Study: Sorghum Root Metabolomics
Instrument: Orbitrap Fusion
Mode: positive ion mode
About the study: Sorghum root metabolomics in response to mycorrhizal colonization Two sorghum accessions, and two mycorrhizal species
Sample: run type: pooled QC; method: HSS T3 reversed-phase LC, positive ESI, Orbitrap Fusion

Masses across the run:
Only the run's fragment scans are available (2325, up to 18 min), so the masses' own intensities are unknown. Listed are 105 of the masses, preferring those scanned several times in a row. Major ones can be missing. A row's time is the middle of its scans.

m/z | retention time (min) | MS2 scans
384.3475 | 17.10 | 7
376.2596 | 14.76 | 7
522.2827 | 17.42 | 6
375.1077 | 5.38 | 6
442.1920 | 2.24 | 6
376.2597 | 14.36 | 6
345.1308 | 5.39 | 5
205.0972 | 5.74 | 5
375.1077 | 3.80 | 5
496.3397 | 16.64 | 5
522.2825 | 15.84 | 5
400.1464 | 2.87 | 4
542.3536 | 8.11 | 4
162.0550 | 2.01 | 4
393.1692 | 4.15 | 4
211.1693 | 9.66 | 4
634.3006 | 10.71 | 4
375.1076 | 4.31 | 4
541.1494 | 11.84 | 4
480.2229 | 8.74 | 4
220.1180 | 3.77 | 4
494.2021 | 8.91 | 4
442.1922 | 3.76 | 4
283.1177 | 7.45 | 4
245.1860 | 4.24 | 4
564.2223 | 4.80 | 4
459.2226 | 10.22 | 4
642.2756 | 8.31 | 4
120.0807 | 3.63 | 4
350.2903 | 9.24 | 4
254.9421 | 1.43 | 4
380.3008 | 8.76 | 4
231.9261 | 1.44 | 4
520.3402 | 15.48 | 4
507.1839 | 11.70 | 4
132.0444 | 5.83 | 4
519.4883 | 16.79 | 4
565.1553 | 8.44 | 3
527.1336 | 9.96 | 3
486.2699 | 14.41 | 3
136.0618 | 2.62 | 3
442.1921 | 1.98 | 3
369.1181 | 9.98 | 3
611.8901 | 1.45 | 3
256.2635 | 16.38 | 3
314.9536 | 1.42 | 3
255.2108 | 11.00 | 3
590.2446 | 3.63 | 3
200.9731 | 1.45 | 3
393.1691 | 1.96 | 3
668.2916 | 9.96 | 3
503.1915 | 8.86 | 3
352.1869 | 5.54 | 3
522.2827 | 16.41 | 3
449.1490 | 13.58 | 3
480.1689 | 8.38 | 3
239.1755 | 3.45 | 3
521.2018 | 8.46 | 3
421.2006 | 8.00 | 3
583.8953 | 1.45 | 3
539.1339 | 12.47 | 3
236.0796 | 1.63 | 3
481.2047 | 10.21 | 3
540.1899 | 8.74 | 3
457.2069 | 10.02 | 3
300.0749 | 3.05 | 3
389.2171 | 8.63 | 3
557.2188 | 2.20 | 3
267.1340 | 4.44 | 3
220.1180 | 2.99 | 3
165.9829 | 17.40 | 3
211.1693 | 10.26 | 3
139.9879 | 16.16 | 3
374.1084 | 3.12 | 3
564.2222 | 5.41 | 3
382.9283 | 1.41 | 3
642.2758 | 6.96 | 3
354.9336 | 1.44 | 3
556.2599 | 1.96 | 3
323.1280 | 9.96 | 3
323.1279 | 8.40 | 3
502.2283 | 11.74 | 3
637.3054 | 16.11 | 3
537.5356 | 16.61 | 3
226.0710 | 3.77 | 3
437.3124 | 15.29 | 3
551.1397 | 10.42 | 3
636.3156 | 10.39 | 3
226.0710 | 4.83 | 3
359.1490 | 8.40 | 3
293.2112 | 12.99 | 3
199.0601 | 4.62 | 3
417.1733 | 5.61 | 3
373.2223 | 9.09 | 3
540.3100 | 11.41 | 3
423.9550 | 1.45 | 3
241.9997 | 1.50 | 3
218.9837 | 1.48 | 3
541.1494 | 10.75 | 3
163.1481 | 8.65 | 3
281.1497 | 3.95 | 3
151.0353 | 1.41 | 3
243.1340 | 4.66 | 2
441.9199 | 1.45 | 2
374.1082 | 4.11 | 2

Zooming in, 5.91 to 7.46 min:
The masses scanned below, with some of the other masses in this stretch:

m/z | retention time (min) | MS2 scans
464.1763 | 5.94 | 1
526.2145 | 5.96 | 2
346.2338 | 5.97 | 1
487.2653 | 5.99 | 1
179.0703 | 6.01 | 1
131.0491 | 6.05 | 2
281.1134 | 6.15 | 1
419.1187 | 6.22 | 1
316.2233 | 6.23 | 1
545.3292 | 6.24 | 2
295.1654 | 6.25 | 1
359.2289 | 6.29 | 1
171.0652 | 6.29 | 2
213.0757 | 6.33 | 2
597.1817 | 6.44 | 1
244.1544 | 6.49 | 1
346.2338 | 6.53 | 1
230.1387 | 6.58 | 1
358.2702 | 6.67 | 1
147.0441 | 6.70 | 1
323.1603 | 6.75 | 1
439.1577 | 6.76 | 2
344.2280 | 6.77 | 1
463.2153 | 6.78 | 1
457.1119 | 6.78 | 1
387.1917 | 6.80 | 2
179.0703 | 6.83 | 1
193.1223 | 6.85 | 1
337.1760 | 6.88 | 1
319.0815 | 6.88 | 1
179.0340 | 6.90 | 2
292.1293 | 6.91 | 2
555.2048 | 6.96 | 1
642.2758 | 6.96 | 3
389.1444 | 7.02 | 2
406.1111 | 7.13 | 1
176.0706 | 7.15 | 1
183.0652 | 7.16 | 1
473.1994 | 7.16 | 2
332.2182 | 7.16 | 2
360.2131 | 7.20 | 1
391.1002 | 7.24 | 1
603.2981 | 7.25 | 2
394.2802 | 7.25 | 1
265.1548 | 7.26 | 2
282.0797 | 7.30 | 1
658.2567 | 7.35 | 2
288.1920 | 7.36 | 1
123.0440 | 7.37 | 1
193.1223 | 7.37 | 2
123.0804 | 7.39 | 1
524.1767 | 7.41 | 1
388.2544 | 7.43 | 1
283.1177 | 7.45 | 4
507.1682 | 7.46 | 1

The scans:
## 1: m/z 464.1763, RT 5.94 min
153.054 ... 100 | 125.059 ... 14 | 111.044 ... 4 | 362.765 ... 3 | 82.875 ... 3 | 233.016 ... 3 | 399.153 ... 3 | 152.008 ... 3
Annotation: Likely formula C19H26O12 ([M+NH4]+, ion C19H30NO12+). Likely class: Organooxygen compounds.
Fragment ions: 153.054 C8H9O3+; 125.059 C7H9O2+; 111.044 C6H7O2+
Structure candidates for C19H26O12 [M+NH4]+, most likely first: COc1cc(C=O)ccc1OC1OC(COC2OCC(O)C(O)C2O)C(O)C(O)C1O (in silico), p=0.15; Bretschneideroside a, COc1cc(C=O)ccc1OC1OC(COC2OCC(O)(CO)C2O)C(O)C(O)C1O, p=0.06; something else, p=0.79

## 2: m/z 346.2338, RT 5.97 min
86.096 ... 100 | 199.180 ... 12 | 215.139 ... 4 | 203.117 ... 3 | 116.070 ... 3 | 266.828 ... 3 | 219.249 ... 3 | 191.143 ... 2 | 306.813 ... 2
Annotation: Likely formula C16H31N3O5 ([M+H]+, ion C16H32N3O5+).
Fragment ions: 199.180 C11H23N2O+; 86.096 C5H12N+

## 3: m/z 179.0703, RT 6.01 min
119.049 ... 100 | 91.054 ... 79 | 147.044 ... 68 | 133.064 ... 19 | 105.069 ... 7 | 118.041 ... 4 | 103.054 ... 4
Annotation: [M+H]+ of C10H10O3; a weak lead is Methyl 4-hydroxycinnamate, COC(=O)C=Cc1ccc(O)cc1 or something close to it.
Fragment ions: 147.044 C9H7O2+ loss of CH4O; 133.064 C9H9O+ loss of CH2O2; 119.049 C8H7O+ loss of C2H4O2; 105.069 C8H9+ loss of C2H2O3; 91.054 C7H7+ loss of C3H4O3
Structure candidates for C10H10O3 [M+H]+, most likely first: Methyl 4-hydroxycinnamate, COC(=O)C=Cc1ccc(O)cc1, p=0.34; something else, p=0.66

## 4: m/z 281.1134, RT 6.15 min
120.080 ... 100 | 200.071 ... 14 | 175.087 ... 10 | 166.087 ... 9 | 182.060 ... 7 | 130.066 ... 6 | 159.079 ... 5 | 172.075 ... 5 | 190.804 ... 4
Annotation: Asp-Phe, NC(CC(=O)O)C(=O)NC(Cc1ccccc1)C(=O)O or a close isomer (C13H16N2O5, [M+H]+). Likely class: Carboxylic acids and derivatives.
Fragment ions: 200.071 C12H10NO2+; 182.060 C12H8NO+; 175.087 C10H11N2O+; 172.075 C11H10NO+; 159.079 C11H11O+; 130.066 C9H8N+; 120.080 C8H10N+

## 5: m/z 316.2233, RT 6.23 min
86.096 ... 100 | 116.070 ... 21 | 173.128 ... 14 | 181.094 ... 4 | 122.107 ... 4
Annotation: Likely formula C15H29N3O4 ([M+H]+, ion C15H30N3O4+). This scan alone may not settle the call.
Fragment ions: 173.128 C8H17N2O2+; 116.070 C5H10NO2+; 86.096 C5H12N+

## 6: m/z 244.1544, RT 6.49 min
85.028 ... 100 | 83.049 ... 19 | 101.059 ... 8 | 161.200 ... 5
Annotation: The ion is C12H22NO4+.
Fragment ions: 101.059 C5H9O2+; 85.028 C4H5O2+; 83.049 C5H7O+

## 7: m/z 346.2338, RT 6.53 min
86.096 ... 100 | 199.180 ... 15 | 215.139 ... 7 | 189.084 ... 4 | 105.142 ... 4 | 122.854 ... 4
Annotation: Likely formula C16H31N3O5 ([M+H]+, ion C16H32N3O5+). Likely class: Polypeptides.
Fragment ions: 215.139 C10H19N2O3+; 199.180 C11H23N2O+; 86.096 C5H12N+

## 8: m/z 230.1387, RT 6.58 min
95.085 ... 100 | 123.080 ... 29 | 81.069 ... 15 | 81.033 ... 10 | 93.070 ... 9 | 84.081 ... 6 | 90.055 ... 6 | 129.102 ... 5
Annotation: The ion is C11H20NO4+. Likely class: Carboxylic acids and derivatives.
Fragment ions: 123.080 C8H11O+; 95.085 C7H11+; 93.070 C7H9+; 90.055 C3H8NO2+; 84.081 C5H10N+; 81.069 C6H9+; 81.033 C5H5O+

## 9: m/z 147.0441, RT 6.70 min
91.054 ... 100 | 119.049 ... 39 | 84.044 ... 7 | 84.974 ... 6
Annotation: The ion is C9H7O2+.
Fragment ions: 119.049 C8H7O+ loss of CO; 91.054 C7H7+ loss of C2O2

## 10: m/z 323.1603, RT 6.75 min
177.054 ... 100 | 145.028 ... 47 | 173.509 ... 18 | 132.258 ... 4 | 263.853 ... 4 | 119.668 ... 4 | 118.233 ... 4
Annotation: Likely formula C16H22N2O5 ([M+H]+, ion C16H23N2O5+).
Fragment ions: 177.054 C10H9O3+; 145.028 C9H5O2+
Structure candidates for C16H22N2O5 [M+H]+, most likely first: Feruloyl lysine, COc1cc(C=CC(=O)NCCCCC(N)C(=O)O)ccc1O (in silico), p=0.07; COc1cc(C=CC(=O)NC(CCCCN)C(=O)O)ccc1O (in silico), p=0.03; something else, p=0.90

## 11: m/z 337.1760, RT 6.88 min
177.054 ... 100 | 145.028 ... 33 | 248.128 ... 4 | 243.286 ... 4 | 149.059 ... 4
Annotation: Likely formula C17H24N2O5 ([M+H]+, ion C17H25N2O5+).
Fragment ions: 177.054 C10H9O3+; 145.028 C9H5O2+

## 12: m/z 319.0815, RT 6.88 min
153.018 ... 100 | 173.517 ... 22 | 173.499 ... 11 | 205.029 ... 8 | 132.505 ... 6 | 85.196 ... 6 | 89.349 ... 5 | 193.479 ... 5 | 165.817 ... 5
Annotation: Tentative composition C16H15O7+.
Fragment ions: 153.018 C7H5O4+

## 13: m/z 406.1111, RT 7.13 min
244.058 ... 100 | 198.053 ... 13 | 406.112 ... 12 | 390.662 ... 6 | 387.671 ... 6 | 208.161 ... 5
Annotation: Likely formula C17H21NO9 ([M+Na]+, ion C17H21NNaO9+). This scan alone may not settle the call.
Fragment ions: 406.112 C17H21NNaO9+ (precursor); 244.058 C11H11NNaO4+; 198.053 C10H9NNaO2+

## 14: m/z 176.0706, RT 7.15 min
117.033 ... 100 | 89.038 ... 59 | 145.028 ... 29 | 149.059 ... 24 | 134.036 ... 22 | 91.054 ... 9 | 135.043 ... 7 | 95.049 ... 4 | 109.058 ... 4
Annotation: The ion is C10H10NO2+. Likely class: Cinnamic acids and derivatives.
Fragment ions: 149.059 C9H9O2+ loss of HCN; 145.028 C9H5O2+ loss of CH5N; 135.043 C8H7O2+ loss of C2H3N; 134.036 C8H6O2+•; 117.033 C8H5O+ loss of C2H5NO; 95.049 C6H7O+ loss of C4H3NO; 91.054 C7H7+ loss of C3H3NO2; 89.038 C7H5+ loss of C3H5NO2

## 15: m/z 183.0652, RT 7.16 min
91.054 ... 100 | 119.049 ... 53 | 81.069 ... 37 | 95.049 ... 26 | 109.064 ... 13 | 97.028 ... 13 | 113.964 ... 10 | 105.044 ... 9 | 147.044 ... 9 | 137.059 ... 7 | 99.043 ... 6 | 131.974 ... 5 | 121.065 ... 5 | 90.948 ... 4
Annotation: Likely formula C9H10O4 ([M+H]+, ion C9H11O4+).
Fragment ions: 147.044 C9H7O2+ loss of 2 H2O; 137.059 C8H9O2+ loss of CH2O2; 121.065 C8H9O+ loss of CH2O3; 119.049 C8H7O+ loss of CH2O2 + H2O; 109.064 C7H9O+ loss of C2H2O3; 99.043 C5H7O2+ loss of C4H4O2; 97.028 C5H5O2+ loss of C4H6O2; 95.049 C6H7O+ loss of C3H4O3; 91.054 C7H7+ loss of C2H4O4; 81.069 C6H9+

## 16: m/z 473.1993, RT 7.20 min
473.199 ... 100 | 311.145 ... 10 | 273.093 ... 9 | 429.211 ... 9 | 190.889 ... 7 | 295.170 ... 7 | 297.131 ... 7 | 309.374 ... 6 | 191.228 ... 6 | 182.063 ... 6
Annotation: Tentative composition C20H34NaO11+. This scan alone may not settle the call.

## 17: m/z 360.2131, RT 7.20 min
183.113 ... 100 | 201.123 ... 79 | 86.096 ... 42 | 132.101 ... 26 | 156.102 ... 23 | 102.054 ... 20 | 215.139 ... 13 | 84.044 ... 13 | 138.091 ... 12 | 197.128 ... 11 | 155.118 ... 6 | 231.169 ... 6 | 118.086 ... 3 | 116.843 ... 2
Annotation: [M+H]+ of C16H29N3O6; a weak lead is Glu-Val-Leu, CC(C)CC(NC(=O)C(NC(=O)C(N)CCC(=O)O)C(C)C)C(=O)O or something close to it.
Fragment ions: 231.169 C11H23N2O3+; 215.139 C10H19N2O3+; 201.123 C9H17N2O3+; 197.128 C10H17N2O2+; 183.113 C9H15N2O2+; 156.102 C8H14NO2+; 155.118 C8H15N2O+; 138.091 C8H12NO+; 132.101 C6H14NO2+; 102.054 C4H8NO2+; 86.096 C5H12N+; 84.044 C4H6NO+
Structure candidates for C16H29N3O6 [M+H]+, most likely first: Glu-Val-Leu, CC(C)CC(NC(=O)C(NC(=O)C(N)CCC(=O)O)C(C)C)C(=O)O, p=0.32; Glu-Val-Ile, CCC(C)C(NC(=O)C(NC(=O)C(N)CCC(=O)O)C(C)C)C(=O)O, p=0.11; something else, p=0.57

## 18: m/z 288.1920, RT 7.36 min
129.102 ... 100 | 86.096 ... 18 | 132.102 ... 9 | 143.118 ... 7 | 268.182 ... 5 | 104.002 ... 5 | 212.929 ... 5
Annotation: Likely formula C13H25N3O4 ([M+H]+, ion C13H26N3O4+). Likely class: Carboxylic acids and derivatives.
Fragment ions: 143.118 C7H15N2O+; 132.102 C6H14NO2+; 129.102 C6H13N2O+; 86.096 C5H12N+
Structure candidates for C13H25N3O4 [M+H]+, most likely first: Gly-Val-Leu, CC(C)CC(NC(=O)C(NC(=O)CN)C(C)C)C(=O)O, p=0.32; Gly-Val-Ile, CCC(C)C(NC(=O)C(NC(=O)CN)C(C)C)C(=O)O, p=0.07; something else, p=0.61

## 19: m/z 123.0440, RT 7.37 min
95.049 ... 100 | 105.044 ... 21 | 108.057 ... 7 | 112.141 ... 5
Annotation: Likely formula C7H6O2 ([M+H]+, ion C7H7O2+).
Fragment ions: 95.049 C6H7O+ loss of CO

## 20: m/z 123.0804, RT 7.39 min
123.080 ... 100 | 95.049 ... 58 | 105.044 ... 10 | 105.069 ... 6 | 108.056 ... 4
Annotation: Likely formula C8H10O ([M+H]+, ion C8H11O+).
Fragment ions: 123.080 C8H11O+ (precursor); 105.069 C8H9+ loss of H2O; 95.049 C6H7O+ loss of C2H4
Structure candidates for C8H10O [M+H]+, most likely first: 4-Ethylphenol, CCc1ccc(O)cc1, p=0.34; 3-Ethylphenol, CCc1cccc(O)c1, p=0.08; Ethyl phenyl ether, CCOc1ccccc1, p=0.05; something else, p=0.53

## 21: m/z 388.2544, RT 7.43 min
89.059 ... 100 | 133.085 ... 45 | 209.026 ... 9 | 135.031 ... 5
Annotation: Best structure, with high confidence: Octaethylene glycol, OCCOCCOCCOCCOCCOCCOCCOCCO (C16H34O9, [M+NH4]+).
Fragment ions: 133.085 C6H13O3+; 89.059 C4H9O2+
Structure candidates for C16H34O9 [M+NH4]+, most likely first: Octaethylene glycol, OCCOCCOCCOCCOCCOCCOCCOCCO, p=0.90; something else, p=0.10

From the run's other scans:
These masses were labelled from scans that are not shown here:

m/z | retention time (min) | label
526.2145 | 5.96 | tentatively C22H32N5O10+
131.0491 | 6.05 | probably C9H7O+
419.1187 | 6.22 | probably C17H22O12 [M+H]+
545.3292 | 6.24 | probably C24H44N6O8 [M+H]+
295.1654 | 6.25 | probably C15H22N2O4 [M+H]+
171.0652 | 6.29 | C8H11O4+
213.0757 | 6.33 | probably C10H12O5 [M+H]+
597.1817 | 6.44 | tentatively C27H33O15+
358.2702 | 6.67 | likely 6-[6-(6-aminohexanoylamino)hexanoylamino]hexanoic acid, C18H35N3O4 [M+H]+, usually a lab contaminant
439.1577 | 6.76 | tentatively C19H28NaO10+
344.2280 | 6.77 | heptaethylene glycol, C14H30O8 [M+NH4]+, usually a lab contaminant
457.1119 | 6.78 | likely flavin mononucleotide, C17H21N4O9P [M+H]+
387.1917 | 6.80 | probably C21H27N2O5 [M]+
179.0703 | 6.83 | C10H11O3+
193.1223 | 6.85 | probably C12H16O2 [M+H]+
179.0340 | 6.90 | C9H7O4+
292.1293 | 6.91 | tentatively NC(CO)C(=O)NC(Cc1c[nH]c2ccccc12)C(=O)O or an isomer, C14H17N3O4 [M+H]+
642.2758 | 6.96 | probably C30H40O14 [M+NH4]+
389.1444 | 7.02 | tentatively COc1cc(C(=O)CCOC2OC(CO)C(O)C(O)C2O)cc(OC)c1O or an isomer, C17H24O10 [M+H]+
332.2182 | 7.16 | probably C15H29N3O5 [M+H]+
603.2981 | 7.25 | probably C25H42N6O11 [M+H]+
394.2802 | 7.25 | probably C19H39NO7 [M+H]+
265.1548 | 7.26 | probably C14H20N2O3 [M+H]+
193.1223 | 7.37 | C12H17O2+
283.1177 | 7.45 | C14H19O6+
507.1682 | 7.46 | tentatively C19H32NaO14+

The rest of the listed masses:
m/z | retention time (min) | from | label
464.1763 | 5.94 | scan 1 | probably C19H26O12 [M+NH4]+
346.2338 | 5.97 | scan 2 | probably C16H31N3O5 [M+H]+
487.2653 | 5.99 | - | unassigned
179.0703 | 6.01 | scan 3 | tentatively Methyl 4-hydroxycinnamate or an isomer, C10H10O3 [M+H]+
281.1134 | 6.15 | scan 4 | Asp-Phe or an isomer, C13H16N2O5 [M+H]+
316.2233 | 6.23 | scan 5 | probably C15H29N3O4 [M+H]+
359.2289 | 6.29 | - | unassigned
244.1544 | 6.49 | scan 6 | C12H22NO4+
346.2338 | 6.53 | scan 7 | probably C16H31N3O5 [M+H]+
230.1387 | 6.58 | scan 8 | C11H20NO4+
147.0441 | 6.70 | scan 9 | C9H7O2+
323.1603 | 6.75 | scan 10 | probably C16H22N2O5 [M+H]+
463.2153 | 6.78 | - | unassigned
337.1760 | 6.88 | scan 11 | probably C17H24N2O5 [M+H]+
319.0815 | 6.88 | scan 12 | tentatively C16H15O7+
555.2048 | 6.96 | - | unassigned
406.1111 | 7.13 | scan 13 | probably C17H21NO9 [M+Na]+
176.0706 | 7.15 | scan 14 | C10H10NO2+
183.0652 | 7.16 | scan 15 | probably C9H10O4 [M+H]+
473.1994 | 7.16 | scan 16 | tentatively C20H34NaO11+
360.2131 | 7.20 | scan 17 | tentatively Glu-Val-Leu or an isomer, C16H29N3O6 [M+H]+
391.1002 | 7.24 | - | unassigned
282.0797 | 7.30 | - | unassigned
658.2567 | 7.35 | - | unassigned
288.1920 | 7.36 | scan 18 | probably C13H25N3O4 [M+H]+
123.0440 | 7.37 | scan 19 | probably C7H6O2 [M+H]+
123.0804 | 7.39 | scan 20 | probably C8H10O [M+H]+
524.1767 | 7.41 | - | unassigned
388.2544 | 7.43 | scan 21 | Octaethylene glycol, C16H34O9 [M+NH4]+, usually a lab contaminant